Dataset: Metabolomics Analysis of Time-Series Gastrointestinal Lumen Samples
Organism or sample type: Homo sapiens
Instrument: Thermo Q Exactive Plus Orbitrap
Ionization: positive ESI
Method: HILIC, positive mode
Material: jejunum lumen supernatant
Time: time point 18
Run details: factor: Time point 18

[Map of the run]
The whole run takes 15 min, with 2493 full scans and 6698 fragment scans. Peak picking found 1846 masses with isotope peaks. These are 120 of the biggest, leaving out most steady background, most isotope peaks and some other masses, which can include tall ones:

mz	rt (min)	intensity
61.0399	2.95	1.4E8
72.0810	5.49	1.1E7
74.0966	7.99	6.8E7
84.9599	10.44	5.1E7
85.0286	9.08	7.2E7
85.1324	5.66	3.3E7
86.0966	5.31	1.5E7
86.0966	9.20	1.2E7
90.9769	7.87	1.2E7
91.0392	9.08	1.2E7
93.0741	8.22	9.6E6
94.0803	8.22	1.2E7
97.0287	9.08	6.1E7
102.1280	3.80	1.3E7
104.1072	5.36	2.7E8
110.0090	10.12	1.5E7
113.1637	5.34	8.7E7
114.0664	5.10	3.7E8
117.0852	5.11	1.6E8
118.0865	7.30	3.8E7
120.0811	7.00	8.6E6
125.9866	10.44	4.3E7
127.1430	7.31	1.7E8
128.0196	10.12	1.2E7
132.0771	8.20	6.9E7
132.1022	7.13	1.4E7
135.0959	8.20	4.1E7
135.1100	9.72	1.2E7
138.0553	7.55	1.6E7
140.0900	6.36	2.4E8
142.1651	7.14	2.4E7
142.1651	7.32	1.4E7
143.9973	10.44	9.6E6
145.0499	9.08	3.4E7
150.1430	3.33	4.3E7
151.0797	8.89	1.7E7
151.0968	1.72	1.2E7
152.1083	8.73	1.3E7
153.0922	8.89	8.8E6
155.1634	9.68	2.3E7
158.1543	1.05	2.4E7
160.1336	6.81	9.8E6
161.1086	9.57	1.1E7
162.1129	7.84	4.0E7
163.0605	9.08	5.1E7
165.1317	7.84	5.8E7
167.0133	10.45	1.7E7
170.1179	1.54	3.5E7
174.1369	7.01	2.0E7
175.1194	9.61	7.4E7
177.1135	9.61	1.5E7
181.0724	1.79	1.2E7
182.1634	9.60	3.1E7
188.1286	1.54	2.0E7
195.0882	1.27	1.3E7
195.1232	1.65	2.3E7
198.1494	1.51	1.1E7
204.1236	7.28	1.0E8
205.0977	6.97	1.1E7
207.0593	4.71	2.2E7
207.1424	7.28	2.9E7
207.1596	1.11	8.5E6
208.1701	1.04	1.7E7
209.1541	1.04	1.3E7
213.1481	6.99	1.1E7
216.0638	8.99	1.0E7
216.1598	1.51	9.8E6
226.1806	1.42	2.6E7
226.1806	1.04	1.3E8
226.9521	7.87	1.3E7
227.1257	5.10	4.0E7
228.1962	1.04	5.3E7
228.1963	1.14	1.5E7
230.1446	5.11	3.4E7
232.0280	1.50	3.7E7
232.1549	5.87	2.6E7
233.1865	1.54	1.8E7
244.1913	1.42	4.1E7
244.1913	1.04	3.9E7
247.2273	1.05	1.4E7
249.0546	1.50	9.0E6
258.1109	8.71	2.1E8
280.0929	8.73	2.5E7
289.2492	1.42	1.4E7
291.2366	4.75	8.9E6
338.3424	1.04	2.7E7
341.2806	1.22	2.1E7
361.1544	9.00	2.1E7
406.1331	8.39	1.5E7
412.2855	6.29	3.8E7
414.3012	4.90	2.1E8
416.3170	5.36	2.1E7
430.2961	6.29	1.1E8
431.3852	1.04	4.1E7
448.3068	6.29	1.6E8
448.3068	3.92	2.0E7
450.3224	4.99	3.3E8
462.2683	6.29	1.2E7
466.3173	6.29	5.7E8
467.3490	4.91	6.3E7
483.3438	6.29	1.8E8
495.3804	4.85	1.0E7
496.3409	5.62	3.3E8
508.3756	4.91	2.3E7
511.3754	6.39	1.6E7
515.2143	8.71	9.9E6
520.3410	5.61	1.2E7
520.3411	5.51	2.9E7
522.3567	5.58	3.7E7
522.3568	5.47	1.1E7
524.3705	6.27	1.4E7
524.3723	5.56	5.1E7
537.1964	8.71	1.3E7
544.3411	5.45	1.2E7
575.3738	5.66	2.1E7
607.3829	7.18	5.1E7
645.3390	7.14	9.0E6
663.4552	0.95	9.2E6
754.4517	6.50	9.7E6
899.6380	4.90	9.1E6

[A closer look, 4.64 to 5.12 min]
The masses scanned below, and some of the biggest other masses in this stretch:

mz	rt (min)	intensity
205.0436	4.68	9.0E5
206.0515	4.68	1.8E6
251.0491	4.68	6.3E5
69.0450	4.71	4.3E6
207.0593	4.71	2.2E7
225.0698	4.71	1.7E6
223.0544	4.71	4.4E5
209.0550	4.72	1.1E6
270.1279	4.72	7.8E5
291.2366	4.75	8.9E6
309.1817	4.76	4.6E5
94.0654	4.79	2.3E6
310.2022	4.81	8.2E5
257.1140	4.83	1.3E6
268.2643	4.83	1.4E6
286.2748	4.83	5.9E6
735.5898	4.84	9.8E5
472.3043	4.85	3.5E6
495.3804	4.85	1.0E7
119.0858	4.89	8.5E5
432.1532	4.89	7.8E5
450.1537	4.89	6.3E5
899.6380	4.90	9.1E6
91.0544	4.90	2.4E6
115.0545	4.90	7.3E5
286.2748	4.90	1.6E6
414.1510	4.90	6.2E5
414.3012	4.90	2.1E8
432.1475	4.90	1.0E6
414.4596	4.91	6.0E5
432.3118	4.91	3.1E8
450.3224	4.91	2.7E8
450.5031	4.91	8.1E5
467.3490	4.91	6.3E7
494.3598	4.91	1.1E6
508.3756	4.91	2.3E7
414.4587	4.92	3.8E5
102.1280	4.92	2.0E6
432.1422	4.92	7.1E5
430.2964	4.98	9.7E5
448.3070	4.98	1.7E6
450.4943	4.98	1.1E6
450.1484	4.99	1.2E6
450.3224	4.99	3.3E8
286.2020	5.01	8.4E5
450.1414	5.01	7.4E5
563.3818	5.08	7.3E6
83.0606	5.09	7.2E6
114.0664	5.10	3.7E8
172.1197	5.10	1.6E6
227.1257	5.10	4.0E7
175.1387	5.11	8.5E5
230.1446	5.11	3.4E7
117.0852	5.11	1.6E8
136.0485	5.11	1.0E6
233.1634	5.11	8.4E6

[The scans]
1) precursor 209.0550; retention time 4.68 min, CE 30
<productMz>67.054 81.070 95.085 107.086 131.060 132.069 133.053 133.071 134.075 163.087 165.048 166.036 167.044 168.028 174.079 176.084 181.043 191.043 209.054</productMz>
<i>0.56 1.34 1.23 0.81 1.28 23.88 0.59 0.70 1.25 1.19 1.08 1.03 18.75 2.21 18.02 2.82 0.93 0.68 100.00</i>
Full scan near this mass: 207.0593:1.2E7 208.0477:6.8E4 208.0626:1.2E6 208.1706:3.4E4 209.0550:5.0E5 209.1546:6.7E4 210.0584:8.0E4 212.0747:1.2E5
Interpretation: Mass differences fit C2H2O to 167.044. No confident formula. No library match.

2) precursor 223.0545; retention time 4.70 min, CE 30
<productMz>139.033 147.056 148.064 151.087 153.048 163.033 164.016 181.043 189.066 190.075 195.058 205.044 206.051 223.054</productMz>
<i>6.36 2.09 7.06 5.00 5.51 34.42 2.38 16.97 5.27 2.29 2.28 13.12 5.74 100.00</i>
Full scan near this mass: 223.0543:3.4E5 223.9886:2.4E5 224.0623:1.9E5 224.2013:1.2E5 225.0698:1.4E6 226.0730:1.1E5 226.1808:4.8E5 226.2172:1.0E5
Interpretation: Ion C10H11N2O2S+, likely [M+H]+ of C10H10N2O2S; structure open. Estimated probability 0.92.
Chance of each structure for C10H10N2O2S [M+H]+:
N-(3-oxo-4H-1,4-benzothiazin-6-yl)acetamide, CC(=O)Nc1ccc2c(c1)NC(=O)CS2: 17%
CC(=O)Nc1ccc2c(c1)SCC(=O)N2 (in silico): 8%
none of these: 75%
Peak formulas, by exact mass:
139.033 = C6H7N2S+ loss of C4H4O2
147.056 = C8H7N2O+ loss of C2H4OS
148.064 = C8H8N2O+•
151.087 = C8H11N2O+ loss of C2OS
153.048 = C7H9N2S+ loss of C3H2O2
163.033 = C8H7N2S+ loss of C2H4O2
164.016 = C8H6NOS+ loss of C2H5NO
181.043 = C8H9N2OS+ loss of C2H2O
189.066 = C10H9N2O2+ loss of H2S
195.058 = C9H11N2OS+ loss of CO
205.044 = C10H9N2OS+ loss of H2O
206.051 = C10H10N2OS+•
223.054 = C10H11N2O2S+ precursor

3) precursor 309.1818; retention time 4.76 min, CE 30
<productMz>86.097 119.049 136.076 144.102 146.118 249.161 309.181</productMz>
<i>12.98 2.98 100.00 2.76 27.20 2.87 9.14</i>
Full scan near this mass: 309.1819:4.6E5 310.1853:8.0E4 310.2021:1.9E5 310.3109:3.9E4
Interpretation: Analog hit: H-Tyr-Leu-OH | CC(C)CC(NC(=O)C(N)Cc1ccc(O)cc1)C(=O)O | [M+H]+ | delta +14.0157 | +CH2. That gives C16H24N2O4 ([M+H]+). Most simply one more CH2 (methylated form or homolog), position undetermined. Treat the relationship as a lead only.
Peak formulas, by exact mass:
86.097 = C5H12N+
119.049 = C8H7O+ loss of C8H18N2O3
136.076 = C8H10NO+ loss of C8H15NO3
144.102 = C7H14NO2+ loss of C9H11NO2
146.118 = C7H16NO2+ loss of C9H9NO2
249.161 = C14H21N2O2+ loss of C2H4O2
309.181 = C16H25N2O4+ precursor

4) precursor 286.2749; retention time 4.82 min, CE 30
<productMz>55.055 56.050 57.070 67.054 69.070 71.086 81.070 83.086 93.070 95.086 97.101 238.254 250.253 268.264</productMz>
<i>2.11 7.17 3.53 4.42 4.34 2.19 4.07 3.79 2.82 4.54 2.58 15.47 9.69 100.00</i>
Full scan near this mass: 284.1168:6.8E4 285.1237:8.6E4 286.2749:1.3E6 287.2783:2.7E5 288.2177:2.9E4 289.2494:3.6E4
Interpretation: Composition C17H36NO2+; not identified further. Estimated probability 1.00. Likely class: Organooxygen compounds.
Peak formulas, by exact mass:
56.050 = C3H6N+
67.054 = C5H7+
69.070 = C5H9+
81.070 = C6H9+
95.086 = C7H11+
238.254 = C16H32N+ loss of CH4O2
250.253 = C17H32N+ loss of 2 H2O
268.264 = C17H34NO+ loss of H2O

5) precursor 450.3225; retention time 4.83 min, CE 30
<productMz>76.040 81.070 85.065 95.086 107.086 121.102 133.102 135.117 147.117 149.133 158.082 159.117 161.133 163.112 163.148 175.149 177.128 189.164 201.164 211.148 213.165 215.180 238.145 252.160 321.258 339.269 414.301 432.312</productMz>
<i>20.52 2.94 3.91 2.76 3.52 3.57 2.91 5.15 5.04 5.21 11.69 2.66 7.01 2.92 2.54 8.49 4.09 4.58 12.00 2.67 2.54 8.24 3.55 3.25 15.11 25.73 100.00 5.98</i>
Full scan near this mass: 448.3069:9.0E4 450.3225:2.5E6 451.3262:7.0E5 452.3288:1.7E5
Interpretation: [M+H]+ of Glycoursodeoxycholic acid (C26H43NO5); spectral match. CC(CCC(=O)NCC(=O)O)C1CCC2C3C(O)CC4CC(O)CCC4(C)C3CCC12C Ambiguous: glycodeoxycholic acid (CC(CCC(=O)NCC(=O)O)C1CCC2C3CCC4CC(O)CCC4(C)C3CC(O)C12C) fits too. (Steroids and steroid derivatives).
Peak formulas, by exact mass:
76.040 = C2H6NO2+
81.070 = C6H9+
85.065 = C5H9O+
95.086 = C7H11+
107.086 = C8H11+
121.102 = C9H13+
133.102 = C10H13+
135.117 = C10H15+
147.117 = C11H15+
149.133 = C11H17+
158.082 = C7H12NO3+
159.117 = C12H15+
161.133 = C12H17+
163.112 = C11H15O+
163.148 = C12H19+
175.149 = C13H19+
177.128 = C12H17O+
189.164 = C14H21+
201.164 = C15H21+
211.148 = C16H19+
213.165 = C16H21+
215.180 = C16H23+
238.145 = C13H20NO3+
252.160 = C14H22NO3+ loss of C12H22O2
321.258 = C24H33+
339.269 = C24H35O+
414.301 = C26H40NO3+ loss of 2 H2O
432.312 = C26H42NO4+ loss of H2O

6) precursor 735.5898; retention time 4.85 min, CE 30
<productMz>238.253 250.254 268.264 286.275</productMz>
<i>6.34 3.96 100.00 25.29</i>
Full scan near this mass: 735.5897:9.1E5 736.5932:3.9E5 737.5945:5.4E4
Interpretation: Tentative formulas, best first: C43H79N2O7+ 0.89. If C43H79N2O7+: peaks explained: 286.275 C17H36NO2+, 268.264 C17H34NO+, 238.253 C16H32N+. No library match.

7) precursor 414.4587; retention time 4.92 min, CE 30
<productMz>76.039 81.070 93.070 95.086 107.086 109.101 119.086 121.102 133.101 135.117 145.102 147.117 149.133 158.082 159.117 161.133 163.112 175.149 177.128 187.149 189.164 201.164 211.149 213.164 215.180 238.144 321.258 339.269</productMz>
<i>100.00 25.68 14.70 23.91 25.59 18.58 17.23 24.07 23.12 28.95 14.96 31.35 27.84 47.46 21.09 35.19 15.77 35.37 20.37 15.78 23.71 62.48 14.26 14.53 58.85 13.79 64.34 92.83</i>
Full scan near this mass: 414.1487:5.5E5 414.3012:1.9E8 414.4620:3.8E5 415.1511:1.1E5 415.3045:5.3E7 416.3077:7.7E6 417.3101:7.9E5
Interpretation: Small ions: 163.112 C11H15O+, 161.133 C12H17+, 159.117 C12H15+, 158.082 C7H12NO3+, 149.133 C11H17+, 147.117 C11H15+, 145.102 C11H13+, 135.117 C10H15+, 133.101 C10H13+, 121.102 C9H13+, 119.086 C9H11+, 109.101 C8H13+, 107.086 C8H11+, 95.086 C7H11+, 93.070 C7H9+, 81.070 C6H9+, 76.039 C2H6NO2+. No confident formula. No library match. The spectrum may be mixed.

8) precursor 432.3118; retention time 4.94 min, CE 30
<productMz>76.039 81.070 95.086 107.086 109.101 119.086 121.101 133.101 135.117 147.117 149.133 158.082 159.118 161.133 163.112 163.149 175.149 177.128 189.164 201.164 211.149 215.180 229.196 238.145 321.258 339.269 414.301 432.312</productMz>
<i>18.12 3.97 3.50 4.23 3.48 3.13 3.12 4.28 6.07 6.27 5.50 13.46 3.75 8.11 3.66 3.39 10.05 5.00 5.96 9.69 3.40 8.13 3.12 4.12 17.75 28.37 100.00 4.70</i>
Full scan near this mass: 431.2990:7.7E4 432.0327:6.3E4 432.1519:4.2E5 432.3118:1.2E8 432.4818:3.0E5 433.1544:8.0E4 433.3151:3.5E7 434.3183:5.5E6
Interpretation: Comes out with scan 5, and the two masses fit one molecule, C26H43NO5, as [M+H]+ there and [M+H-H2O]+ here. That would make the ion C26H42NO4+.
Peak formulas, by exact mass:
76.039 = C2H6NO2+
107.086 = C8H11+
133.101 = C10H13+
135.117 = C10H15+
147.117 = C11H15+
149.133 = C11H17+
158.082 = C7H12NO3+
161.133 = C12H17+
175.149 = C13H19+
177.128 = C12H17O+
189.164 = C14H21+
201.164 = C15H21+
215.180 = C16H23+
238.145 = C13H20NO3+ loss of C13H22O
321.258 = C24H33+
339.269 = C24H35O+ loss of C2H7NO3
414.301 = C26H40NO3+ loss of H2O
432.312 = C26H42NO4+ precursor

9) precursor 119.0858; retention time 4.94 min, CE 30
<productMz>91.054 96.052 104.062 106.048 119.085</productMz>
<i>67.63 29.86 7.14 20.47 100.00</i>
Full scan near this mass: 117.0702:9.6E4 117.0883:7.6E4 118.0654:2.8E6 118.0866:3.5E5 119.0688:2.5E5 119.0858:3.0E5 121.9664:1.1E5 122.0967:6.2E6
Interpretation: Composition C9H11+; not identified further. May be an in-source fragment. Estimated probability 1.00.
Peak formulas, by exact mass:
91.054 = C7H7+ loss of C2H4
104.062 = C8H8+•
119.085 = C9H11+ precursor

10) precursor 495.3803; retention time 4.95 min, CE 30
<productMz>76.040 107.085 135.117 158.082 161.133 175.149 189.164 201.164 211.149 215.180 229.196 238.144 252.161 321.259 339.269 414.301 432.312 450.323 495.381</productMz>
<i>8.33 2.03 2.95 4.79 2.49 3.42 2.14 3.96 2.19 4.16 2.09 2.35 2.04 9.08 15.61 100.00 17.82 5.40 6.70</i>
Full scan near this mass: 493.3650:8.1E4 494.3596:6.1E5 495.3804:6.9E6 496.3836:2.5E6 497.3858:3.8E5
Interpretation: Ion C28H51N2O5+, likely [M+NH4]+ of C28H47NO5; structure open. Estimated probability 0.74. Likely class: Steroids and steroid derivatives.
Chance of each structure for C28H47NO5 [M+NH4]+:
CCOC(=O)CNC(=O)CCC(C)C1CCC2C3CCC4CC(O)CCC4(C)C3CC(O)C12C: 6%
CCOC(=O)CNC(=O)CCC(C)C1CCC2C3C(O)CC4CC(O)CCC4(C)C3CCC12C: 6%
CCOC1CCC2(C)C(C1)CC(O)C1C2CCC2(C)C(C(C)CCC(=O)NCC(=O)O)CCC12 (in silico): 3%
none of these: 85%
Peak formulas, by exact mass:
76.040 = C2H6NO2+
158.082 = C7H12NO3+
215.180 = C16H23+
414.301 = C26H40NO3+
432.312 = C26H42NO4+
450.323 = C26H44NO5+ loss of C2H7N
495.381 = C28H51N2O5+ precursor

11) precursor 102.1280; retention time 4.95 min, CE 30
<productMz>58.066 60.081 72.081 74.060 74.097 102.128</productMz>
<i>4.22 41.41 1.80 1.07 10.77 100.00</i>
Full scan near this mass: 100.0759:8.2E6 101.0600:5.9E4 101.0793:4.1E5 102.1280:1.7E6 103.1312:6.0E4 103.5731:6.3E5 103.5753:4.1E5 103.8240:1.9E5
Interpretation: Composition C6H16N+; not identified further. Estimated probability 1.00. Likely class: Organonitrogen compounds.
Peak formulas, by exact mass:
58.066 = C3H8N+ loss of C3H8
60.081 = C3H10N+ loss of C3H6
72.081 = C4H10N+ loss of C2H6
74.097 = C4H12N+ loss of C2H4
102.128 = C6H16N+ precursor

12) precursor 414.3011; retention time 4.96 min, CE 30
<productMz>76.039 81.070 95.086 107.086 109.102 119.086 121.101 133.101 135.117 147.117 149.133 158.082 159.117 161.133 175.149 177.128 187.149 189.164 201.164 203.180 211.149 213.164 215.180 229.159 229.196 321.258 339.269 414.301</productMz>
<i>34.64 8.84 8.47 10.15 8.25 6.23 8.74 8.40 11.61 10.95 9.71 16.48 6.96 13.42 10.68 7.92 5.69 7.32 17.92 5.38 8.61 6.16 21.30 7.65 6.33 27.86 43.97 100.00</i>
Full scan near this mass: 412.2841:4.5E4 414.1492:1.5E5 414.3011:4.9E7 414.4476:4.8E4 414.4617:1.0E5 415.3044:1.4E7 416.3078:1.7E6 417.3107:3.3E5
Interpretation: Appears at about the same time as scan 5, and together they fit one molecule, C26H43NO5, as [M+H]+ there and [M+H-2H2O]+ here. That would make the ion C26H40NO3+.
Peak formulas, by exact mass:
76.039 = C2H6NO2+
81.070 = C6H9+
95.086 = C7H11+
107.086 = C8H11+
109.102 = C8H13+
119.086 = C9H11+
121.101 = C9H13+
133.101 = C10H13+
135.117 = C10H15+
147.117 = C11H15+
149.133 = C11H17+
158.082 = C7H12NO3+
159.117 = C12H15+
161.133 = C12H17+
175.149 = C13H19+
177.128 = C12H17O+
187.149 = C14H19+
189.164 = C14H21+
201.164 = C15H21+
203.180 = C15H23+
211.149 = C16H19+
213.164 = C16H21+
215.180 = C16H23+ loss of C10H17NO3
229.159 = C16H21O+ loss of C10H19NO2
229.196 = C17H25+ loss of C9H15NO3
321.258 = C24H33+ loss of C2H7NO3
339.269 = C24H35O+ loss of C2H5NO2
414.301 = C26H40NO3+ precursor

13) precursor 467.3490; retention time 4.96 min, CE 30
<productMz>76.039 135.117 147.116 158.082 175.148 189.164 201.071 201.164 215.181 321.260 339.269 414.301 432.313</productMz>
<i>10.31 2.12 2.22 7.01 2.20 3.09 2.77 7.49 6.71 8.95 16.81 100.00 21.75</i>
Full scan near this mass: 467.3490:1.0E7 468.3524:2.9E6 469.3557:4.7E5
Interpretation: Appears at about the same time as scan 5, and together they fit one molecule, C26H43NO5, as [M+H]+ there and [M+NH4]+ here. That would make the ion C26H47N2O5+.
Chance of each structure for C26H43NO5 [M+NH4]+:
Glycohyodeoxycholic acid, CC(CCC(=O)NCC(=O)O)C1CCC2C3CC(O)C4CC(O)CCC4(C)C3CCC12C: 10%
Glycoursodeoxycholic acid, CC(CCC(=O)NCC(=O)O)C1CCC2C3C(O)CC4CC(O)CCC4(C)C3CCC12C: 9%
glycodeoxycholic acid, CC(CCC(=O)NCC(=O)O)C1CCC2C3CCC4CC(O)CCC4(C)C3CC(O)C12C: 7%
none of these: 74%
Peak formulas, by exact mass:
76.039 = C2H6NO2+
158.082 = C7H12NO3+
201.164 = C15H21+
215.181 = C16H23+
339.269 = C24H35O+
414.301 = C26H40NO3+ loss of 2 H2O + NH3
432.313 = C26H42NO4+ loss of H2O + NH3

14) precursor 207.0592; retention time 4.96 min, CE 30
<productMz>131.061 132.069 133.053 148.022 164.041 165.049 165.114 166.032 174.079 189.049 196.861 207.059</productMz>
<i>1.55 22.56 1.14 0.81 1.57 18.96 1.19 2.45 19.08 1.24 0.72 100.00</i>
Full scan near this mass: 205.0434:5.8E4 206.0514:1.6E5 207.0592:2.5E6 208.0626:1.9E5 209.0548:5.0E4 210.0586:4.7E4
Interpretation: Ion C10H11N2OS+, likely [M+H]+ of C10H10N2OS; structure open. Estimated probability 0.99. Likely class: Indoles and derivatives.
Peak formulas, by exact mass:
131.061 = C8H7N2+ loss of C2H4OS
132.069 = C8H8N2+•
165.049 = C8H9N2S+ loss of C2H2O
166.032 = C8H8NOS+ loss of C2H3N
174.079 = C10H10N2O+•
189.049 = C10H9N2S+ loss of H2O
207.059 = C10H11N2OS+ precursor

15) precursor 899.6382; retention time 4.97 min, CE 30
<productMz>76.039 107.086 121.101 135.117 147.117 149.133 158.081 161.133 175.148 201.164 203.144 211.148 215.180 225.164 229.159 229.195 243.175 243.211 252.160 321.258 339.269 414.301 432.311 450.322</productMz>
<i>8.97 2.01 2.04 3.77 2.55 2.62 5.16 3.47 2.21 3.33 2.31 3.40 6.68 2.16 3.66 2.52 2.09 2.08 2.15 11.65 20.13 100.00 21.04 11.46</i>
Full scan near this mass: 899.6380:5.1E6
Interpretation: Elutes with scan 5, and the two masses fit one molecule, C26H43NO5, as [M+H]+ there and [2M+H]+ here. That would make the ion C52H87N2O10+.
Peak formulas, by exact mass:
76.039 = C2H6NO2+
158.081 = C7H12NO3+
215.180 = C16H23+
321.258 = C24H33+
339.269 = C24H35O+
414.301 = C26H40NO3+
432.311 = C26H42NO4+
450.322 = C26H44NO5+

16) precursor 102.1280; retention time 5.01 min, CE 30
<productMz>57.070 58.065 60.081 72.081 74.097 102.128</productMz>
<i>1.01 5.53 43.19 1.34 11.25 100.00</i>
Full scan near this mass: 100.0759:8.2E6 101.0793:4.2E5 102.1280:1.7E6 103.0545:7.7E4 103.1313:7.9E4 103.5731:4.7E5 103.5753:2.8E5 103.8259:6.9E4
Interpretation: Composition C6H16N+; not identified further. Estimated probability 1.00. Likely class: Organonitrogen compounds.
Peak formulas, by exact mass:
58.065 = C3H8N+ loss of C3H8
60.081 = C3H10N+ loss of C3H6
74.097 = C4H12N+ loss of C2H4
102.128 = C6H16N+ precursor

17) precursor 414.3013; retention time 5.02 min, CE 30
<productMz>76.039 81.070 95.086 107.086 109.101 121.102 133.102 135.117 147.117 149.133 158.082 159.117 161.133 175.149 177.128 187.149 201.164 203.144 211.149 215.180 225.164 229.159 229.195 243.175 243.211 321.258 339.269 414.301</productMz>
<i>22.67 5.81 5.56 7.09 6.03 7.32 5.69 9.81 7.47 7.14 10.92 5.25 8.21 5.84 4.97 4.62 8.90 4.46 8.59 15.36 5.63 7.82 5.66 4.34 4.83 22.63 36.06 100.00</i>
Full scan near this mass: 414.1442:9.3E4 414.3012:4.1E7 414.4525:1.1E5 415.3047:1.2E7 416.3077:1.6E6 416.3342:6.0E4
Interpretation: Appears at about the same time as scan 5, and together they fit one molecule, C26H43NO5, as [M+H]+ there and [M+H-2H2O]+ here. The ion is then C26H40NO3+.
Peak formulas, by exact mass:
76.039 = C2H6NO2+
81.070 = C6H9+
95.086 = C7H11+
107.086 = C8H11+
109.101 = C8H13+
121.102 = C9H13+
133.102 = C10H13+
135.117 = C10H15+
147.117 = C11H15+
149.133 = C11H17+
158.082 = C7H12NO3+
159.117 = C12H15+
161.133 = C12H17+
175.149 = C13H19+
177.128 = C12H17O+
187.149 = C14H19+
201.164 = C15H21+
203.144 = C14H19O+
211.149 = C16H19+
215.180 = C16H23+ loss of C10H17NO3
225.164 = C17H21+ loss of C9H19NO3
229.159 = C16H21O+ loss of C10H19NO2
229.195 = C17H25+ loss of C9H15NO3
243.175 = C17H23O+ loss of C9H17NO2
243.211 = C18H27+ loss of C8H13NO3
321.258 = C24H33+ loss of C2H7NO3
339.269 = C24H35O+ loss of C2H5NO2
414.301 = C26H40NO3+ precursor

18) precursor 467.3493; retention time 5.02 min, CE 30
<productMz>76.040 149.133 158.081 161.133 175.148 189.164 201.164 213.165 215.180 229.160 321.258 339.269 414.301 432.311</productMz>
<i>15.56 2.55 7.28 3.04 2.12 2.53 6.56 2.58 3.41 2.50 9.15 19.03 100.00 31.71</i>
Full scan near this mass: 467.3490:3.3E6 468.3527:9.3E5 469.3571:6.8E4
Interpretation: Elutes with scan 5, and together they fit one molecule, C26H43NO5, as [M+H]+ there and [M+NH4]+ here. Formula C26H43NO5, ion [M+NH4]+. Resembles Glycoursodeoxycholic acid (CC(CCC(=O)NCC(=O)O)C1CCC2C3C(O)CC4CC(O)CCC4(C)C3CCC12C) but not peak for peak; possibly an isomer. Class: Lipids and lipid-like molecules / Steroids and steroid derivatives.
Peak formulas, by exact mass:
76.040 = C2H6NO2+
149.133 = C11H17+
158.081 = C7H12NO3+
161.133 = C12H17+
175.148 = C13H19+
189.164 = C14H21+
201.164 = C15H21+
213.165 = C16H21+
215.180 = C16H23+
321.258 = C24H33+
339.269 = C24H35O+
414.301 = C26H40NO3+ loss of 2 H2O + NH3
432.311 = C26H42NO4+ loss of H2O + NH3

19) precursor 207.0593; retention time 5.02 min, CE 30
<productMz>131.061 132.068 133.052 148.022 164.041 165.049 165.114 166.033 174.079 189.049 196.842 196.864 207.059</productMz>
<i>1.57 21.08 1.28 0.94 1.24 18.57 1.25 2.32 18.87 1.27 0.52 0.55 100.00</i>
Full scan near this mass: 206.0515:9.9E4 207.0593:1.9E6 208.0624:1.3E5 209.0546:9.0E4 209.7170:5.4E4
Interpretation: Ion C10H11N2OS+, likely [M+H]+ of C10H10N2OS; structure open. Estimated probability 0.99. Likely class: Indoles and derivatives.
Peak formulas, by exact mass:
131.061 = C8H7N2+ loss of C2H4OS
132.068 = C8H8N2+•
148.022 = C8H6NS+ loss of C2H5NO
165.049 = C8H9N2S+ loss of C2H2O
166.033 = C8H8NOS+ loss of C2H3N
174.079 = C10H10N2O+•
189.049 = C10H9N2S+ loss of H2O
207.059 = C10H11N2OS+ precursor

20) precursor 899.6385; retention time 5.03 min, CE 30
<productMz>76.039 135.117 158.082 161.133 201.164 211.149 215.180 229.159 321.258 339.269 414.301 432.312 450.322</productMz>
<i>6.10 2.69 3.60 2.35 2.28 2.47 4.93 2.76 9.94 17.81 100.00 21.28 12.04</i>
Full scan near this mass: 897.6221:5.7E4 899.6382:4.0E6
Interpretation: This mass peaks at the same time as that of scan 5, and the two masses fit one molecule, C26H43NO5, as [M+H]+ there and [2M+H]+ here. That would make the ion C52H87N2O10+.
Peak formulas, by exact mass:
76.039 = C2H6NO2+
215.180 = C16H23+
321.258 = C24H33+
339.269 = C24H35O+
414.301 = C26H40NO3+
432.312 = C26H42NO4+
450.322 = C26H44NO5+

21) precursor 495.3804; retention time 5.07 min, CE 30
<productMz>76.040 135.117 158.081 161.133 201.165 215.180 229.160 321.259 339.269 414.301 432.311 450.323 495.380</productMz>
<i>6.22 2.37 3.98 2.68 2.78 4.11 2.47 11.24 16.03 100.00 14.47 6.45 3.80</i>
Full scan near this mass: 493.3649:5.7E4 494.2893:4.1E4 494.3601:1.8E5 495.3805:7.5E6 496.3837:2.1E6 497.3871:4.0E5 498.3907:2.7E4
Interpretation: Ion C28H51N2O5+, likely [M+NH4]+ of C28H47NO5; structure open. Estimated probability 0.74. Likely class: Steroids and steroid derivatives.
Chance of each structure for C28H47NO5 [M+NH4]+:
CCOC(=O)CNC(=O)CCC(C)C1CCC2C3CCC4CC(O)CCC4(C)C3CC(O)C12C: 6%
CCOC(=O)CNC(=O)CCC(C)C1CCC2C3C(O)CC4CC(O)CCC4(C)C3CCC12C: 6%
CCOC1CCC2(C)C(C1)CC(O)C1C2CCC2(C)C(C(C)CCC(=O)NCC(=O)O)CCC12 (in silico): 3%
none of these: 85%
Peak formulas, by exact mass:
76.040 = C2H6NO2+
215.180 = C16H23+
414.301 = C26H40NO3+
432.311 = C26H42NO4+
450.323 = C26H44NO5+ loss of C2H7N
495.380 = C28H51N2O5+ precursor

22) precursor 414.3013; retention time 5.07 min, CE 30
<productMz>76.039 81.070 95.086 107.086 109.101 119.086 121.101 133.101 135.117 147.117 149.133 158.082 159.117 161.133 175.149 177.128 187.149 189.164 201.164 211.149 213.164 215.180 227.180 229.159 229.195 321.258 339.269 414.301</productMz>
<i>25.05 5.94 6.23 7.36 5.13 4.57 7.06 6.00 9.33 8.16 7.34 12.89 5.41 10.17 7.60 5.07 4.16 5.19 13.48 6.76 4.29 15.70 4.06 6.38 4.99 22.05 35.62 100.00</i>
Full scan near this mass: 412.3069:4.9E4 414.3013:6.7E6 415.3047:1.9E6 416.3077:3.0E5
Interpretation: This mass peaks at the same time as that of scan 5, and together they fit one molecule, C26H43NO5, as [M+H]+ there and [M+H-2H2O]+ here. The ion is then C26H40NO3+.
Peak formulas, by exact mass:
76.039 = C2H6NO2+
81.070 = C6H9+
95.086 = C7H11+
107.086 = C8H11+
109.101 = C8H13+
119.086 = C9H11+
121.101 = C9H13+
133.101 = C10H13+
135.117 = C10H15+
147.117 = C11H15+
149.133 = C11H17+
158.082 = C7H12NO3+
159.117 = C12H15+
161.133 = C12H17+
175.149 = C13H19+
177.128 = C12H17O+
187.149 = C14H19+
189.164 = C14H21+
201.164 = C15H21+
211.149 = C16H19+
213.164 = C16H21+
215.180 = C16H23+ loss of C10H17NO3
227.180 = C17H23+ loss of C9H17NO3
229.159 = C16H21O+ loss of C10H19NO2
229.195 = C17H25+ loss of C9H15NO3
321.258 = C24H33+ loss of C2H7NO3
339.269 = C24H35O+ loss of C2H5NO2
414.301 = C26H40NO3+ precursor

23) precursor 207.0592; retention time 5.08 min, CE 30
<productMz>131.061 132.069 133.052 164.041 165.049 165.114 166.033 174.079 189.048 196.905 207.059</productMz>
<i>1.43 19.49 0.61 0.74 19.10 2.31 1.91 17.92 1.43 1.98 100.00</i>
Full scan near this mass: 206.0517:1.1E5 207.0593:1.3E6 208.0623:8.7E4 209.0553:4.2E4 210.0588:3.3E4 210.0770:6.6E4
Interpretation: Ion C10H11N2OS+, likely [M+H]+ of C10H10N2OS; structure open. Estimated probability 0.99. Likely class: Indoles and derivatives.
Peak formulas, by exact mass:
131.061 = C8H7N2+ loss of C2H4OS
132.069 = C8H8N2+•
165.049 = C8H9N2S+ loss of C2H2O
166.033 = C8H8NOS+ loss of C2H3N
174.079 = C10H10N2O+•
189.048 = C10H9N2S+ loss of H2O
207.059 = C10H11N2OS+ precursor

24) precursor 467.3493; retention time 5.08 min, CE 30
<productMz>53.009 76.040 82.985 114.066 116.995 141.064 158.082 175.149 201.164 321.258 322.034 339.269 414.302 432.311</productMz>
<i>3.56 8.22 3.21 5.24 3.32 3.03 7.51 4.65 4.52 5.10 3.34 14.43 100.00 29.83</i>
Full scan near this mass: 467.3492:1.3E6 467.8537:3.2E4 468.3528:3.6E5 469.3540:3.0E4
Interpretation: This mass peaks at the same time as that of scan 5, and the two masses fit one molecule, C26H43NO5, as [M+H]+ there and [M+NH4]+ here. The ion is then C26H47N2O5+.
Chance of each structure for C26H43NO5 [M+NH4]+:
Glycohyodeoxycholic acid, CC(CCC(=O)NCC(=O)O)C1CCC2C3CC(O)C4CC(O)CCC4(C)C3CCC12C: 10%
Glycoursodeoxycholic acid, CC(CCC(=O)NCC(=O)O)C1CCC2C3C(O)CC4CC(O)CCC4(C)C3CCC12C: 9%
glycodeoxycholic acid, CC(CCC(=O)NCC(=O)O)C1CCC2C3CCC4CC(O)CCC4(C)C3CC(O)C12C: 7%
none of these: 74%
Peak formulas, by exact mass:
76.040 = C2H6NO2+
158.082 = C7H12NO3+
175.149 = C13H19+
201.164 = C15H21+
321.258 = C24H33+
339.269 = C24H35O+
414.302 = C26H40NO3+ loss of 2 H2O + NH3
432.311 = C26H42NO4+ loss of H2O + NH3

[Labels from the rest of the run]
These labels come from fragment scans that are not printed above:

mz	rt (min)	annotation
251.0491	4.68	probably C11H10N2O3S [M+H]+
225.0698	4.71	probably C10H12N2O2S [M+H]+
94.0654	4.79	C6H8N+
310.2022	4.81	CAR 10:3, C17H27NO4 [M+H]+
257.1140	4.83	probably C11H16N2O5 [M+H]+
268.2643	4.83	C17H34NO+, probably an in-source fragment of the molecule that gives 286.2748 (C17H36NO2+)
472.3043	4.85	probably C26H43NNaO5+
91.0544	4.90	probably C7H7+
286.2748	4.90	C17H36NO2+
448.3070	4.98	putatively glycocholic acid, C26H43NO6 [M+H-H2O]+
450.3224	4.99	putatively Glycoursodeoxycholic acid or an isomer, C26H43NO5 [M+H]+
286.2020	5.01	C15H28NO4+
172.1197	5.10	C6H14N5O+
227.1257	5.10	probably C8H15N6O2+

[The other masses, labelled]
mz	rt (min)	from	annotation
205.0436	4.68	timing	probably [M+H-H2O]+ of the molecule that gives 223.0544 (C10H10N2O2S)
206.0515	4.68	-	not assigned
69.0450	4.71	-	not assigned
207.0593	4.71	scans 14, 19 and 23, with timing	probably [M+H-H2O]+ of the molecule that gives 225.0698 (C10H12N2O2S)
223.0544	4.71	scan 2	probably C10H10N2O2S [M+H]+
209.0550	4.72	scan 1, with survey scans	probably an isotope peak of 207.0593
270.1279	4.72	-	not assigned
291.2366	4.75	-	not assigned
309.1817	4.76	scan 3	probably C16H24N2O4 [M+H]+
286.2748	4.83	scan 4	C17H36NO2+
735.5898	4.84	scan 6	not assigned
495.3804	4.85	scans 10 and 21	probably C28H47NO5 [M+NH4]+
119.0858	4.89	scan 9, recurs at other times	C9H11+ (perhaps background, or a peak's tail)
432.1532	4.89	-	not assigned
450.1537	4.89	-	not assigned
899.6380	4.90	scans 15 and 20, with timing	probably [2M+H]+ of the molecule that gives 450.3224 (putatively Glycoursodeoxycholic acid or an isomer)
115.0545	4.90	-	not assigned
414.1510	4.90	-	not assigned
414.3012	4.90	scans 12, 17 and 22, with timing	probably [M+H-2H2O]+ of the molecule that gives 450.3224 (putatively Glycoursodeoxycholic acid or an isomer)
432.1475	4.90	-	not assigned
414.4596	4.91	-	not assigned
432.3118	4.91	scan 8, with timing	probably [M+H-H2O]+ of the molecule that gives 450.3224 (putatively Glycoursodeoxycholic acid or an isomer)
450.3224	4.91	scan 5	putatively Glycoursodeoxycholic acid or an isomer, C26H43NO5 [M+H]+
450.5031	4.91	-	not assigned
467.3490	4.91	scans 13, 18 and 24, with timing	probably [M+NH4]+ of the molecule that gives 450.3224 (putatively Glycoursodeoxycholic acid or an isomer)
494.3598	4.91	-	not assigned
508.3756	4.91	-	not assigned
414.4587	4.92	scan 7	not assigned
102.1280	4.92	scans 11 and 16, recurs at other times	C6H16N+ (perhaps background, or a peak's tail)
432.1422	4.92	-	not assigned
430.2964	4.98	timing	probably [M+H-2H2O]+ of the molecule that gives 448.3070 (putatively glycocholic acid)
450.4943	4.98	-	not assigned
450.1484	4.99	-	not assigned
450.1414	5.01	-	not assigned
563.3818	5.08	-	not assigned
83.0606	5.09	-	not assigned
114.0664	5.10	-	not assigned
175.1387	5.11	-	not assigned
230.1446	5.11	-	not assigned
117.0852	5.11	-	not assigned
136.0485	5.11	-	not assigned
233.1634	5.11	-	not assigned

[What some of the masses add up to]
- At 4.71 min, 2 masses probably come from one molecule, C10H12N2O2S: 225.0698 [M+H]+ and 207.0593 [M+H-H2O]+.
- At 4.71 min, 2 masses probably come from one molecule, C10H10N2O2S: 223.0544 [M+H]+ and 205.0436 [M+H-H2O]+.
- At 4.91 min, 5 masses probably come from one molecule, putatively Glycoursodeoxycholic acid or an isomer (C26H43NO5): 450.3224 [M+H]+, 467.3490 [M+NH4]+, 432.3118 [M+H-H2O]+, 414.3012 [M+H-2H2O]+ and 899.6380 [2M+H]+.
- At 4.98 min, 2 masses probably come from one molecule, putatively glycocholic acid (C26H43NO6): 448.3070 [M+H-H2O]+ and 430.2964 [M+H-2H2O]+.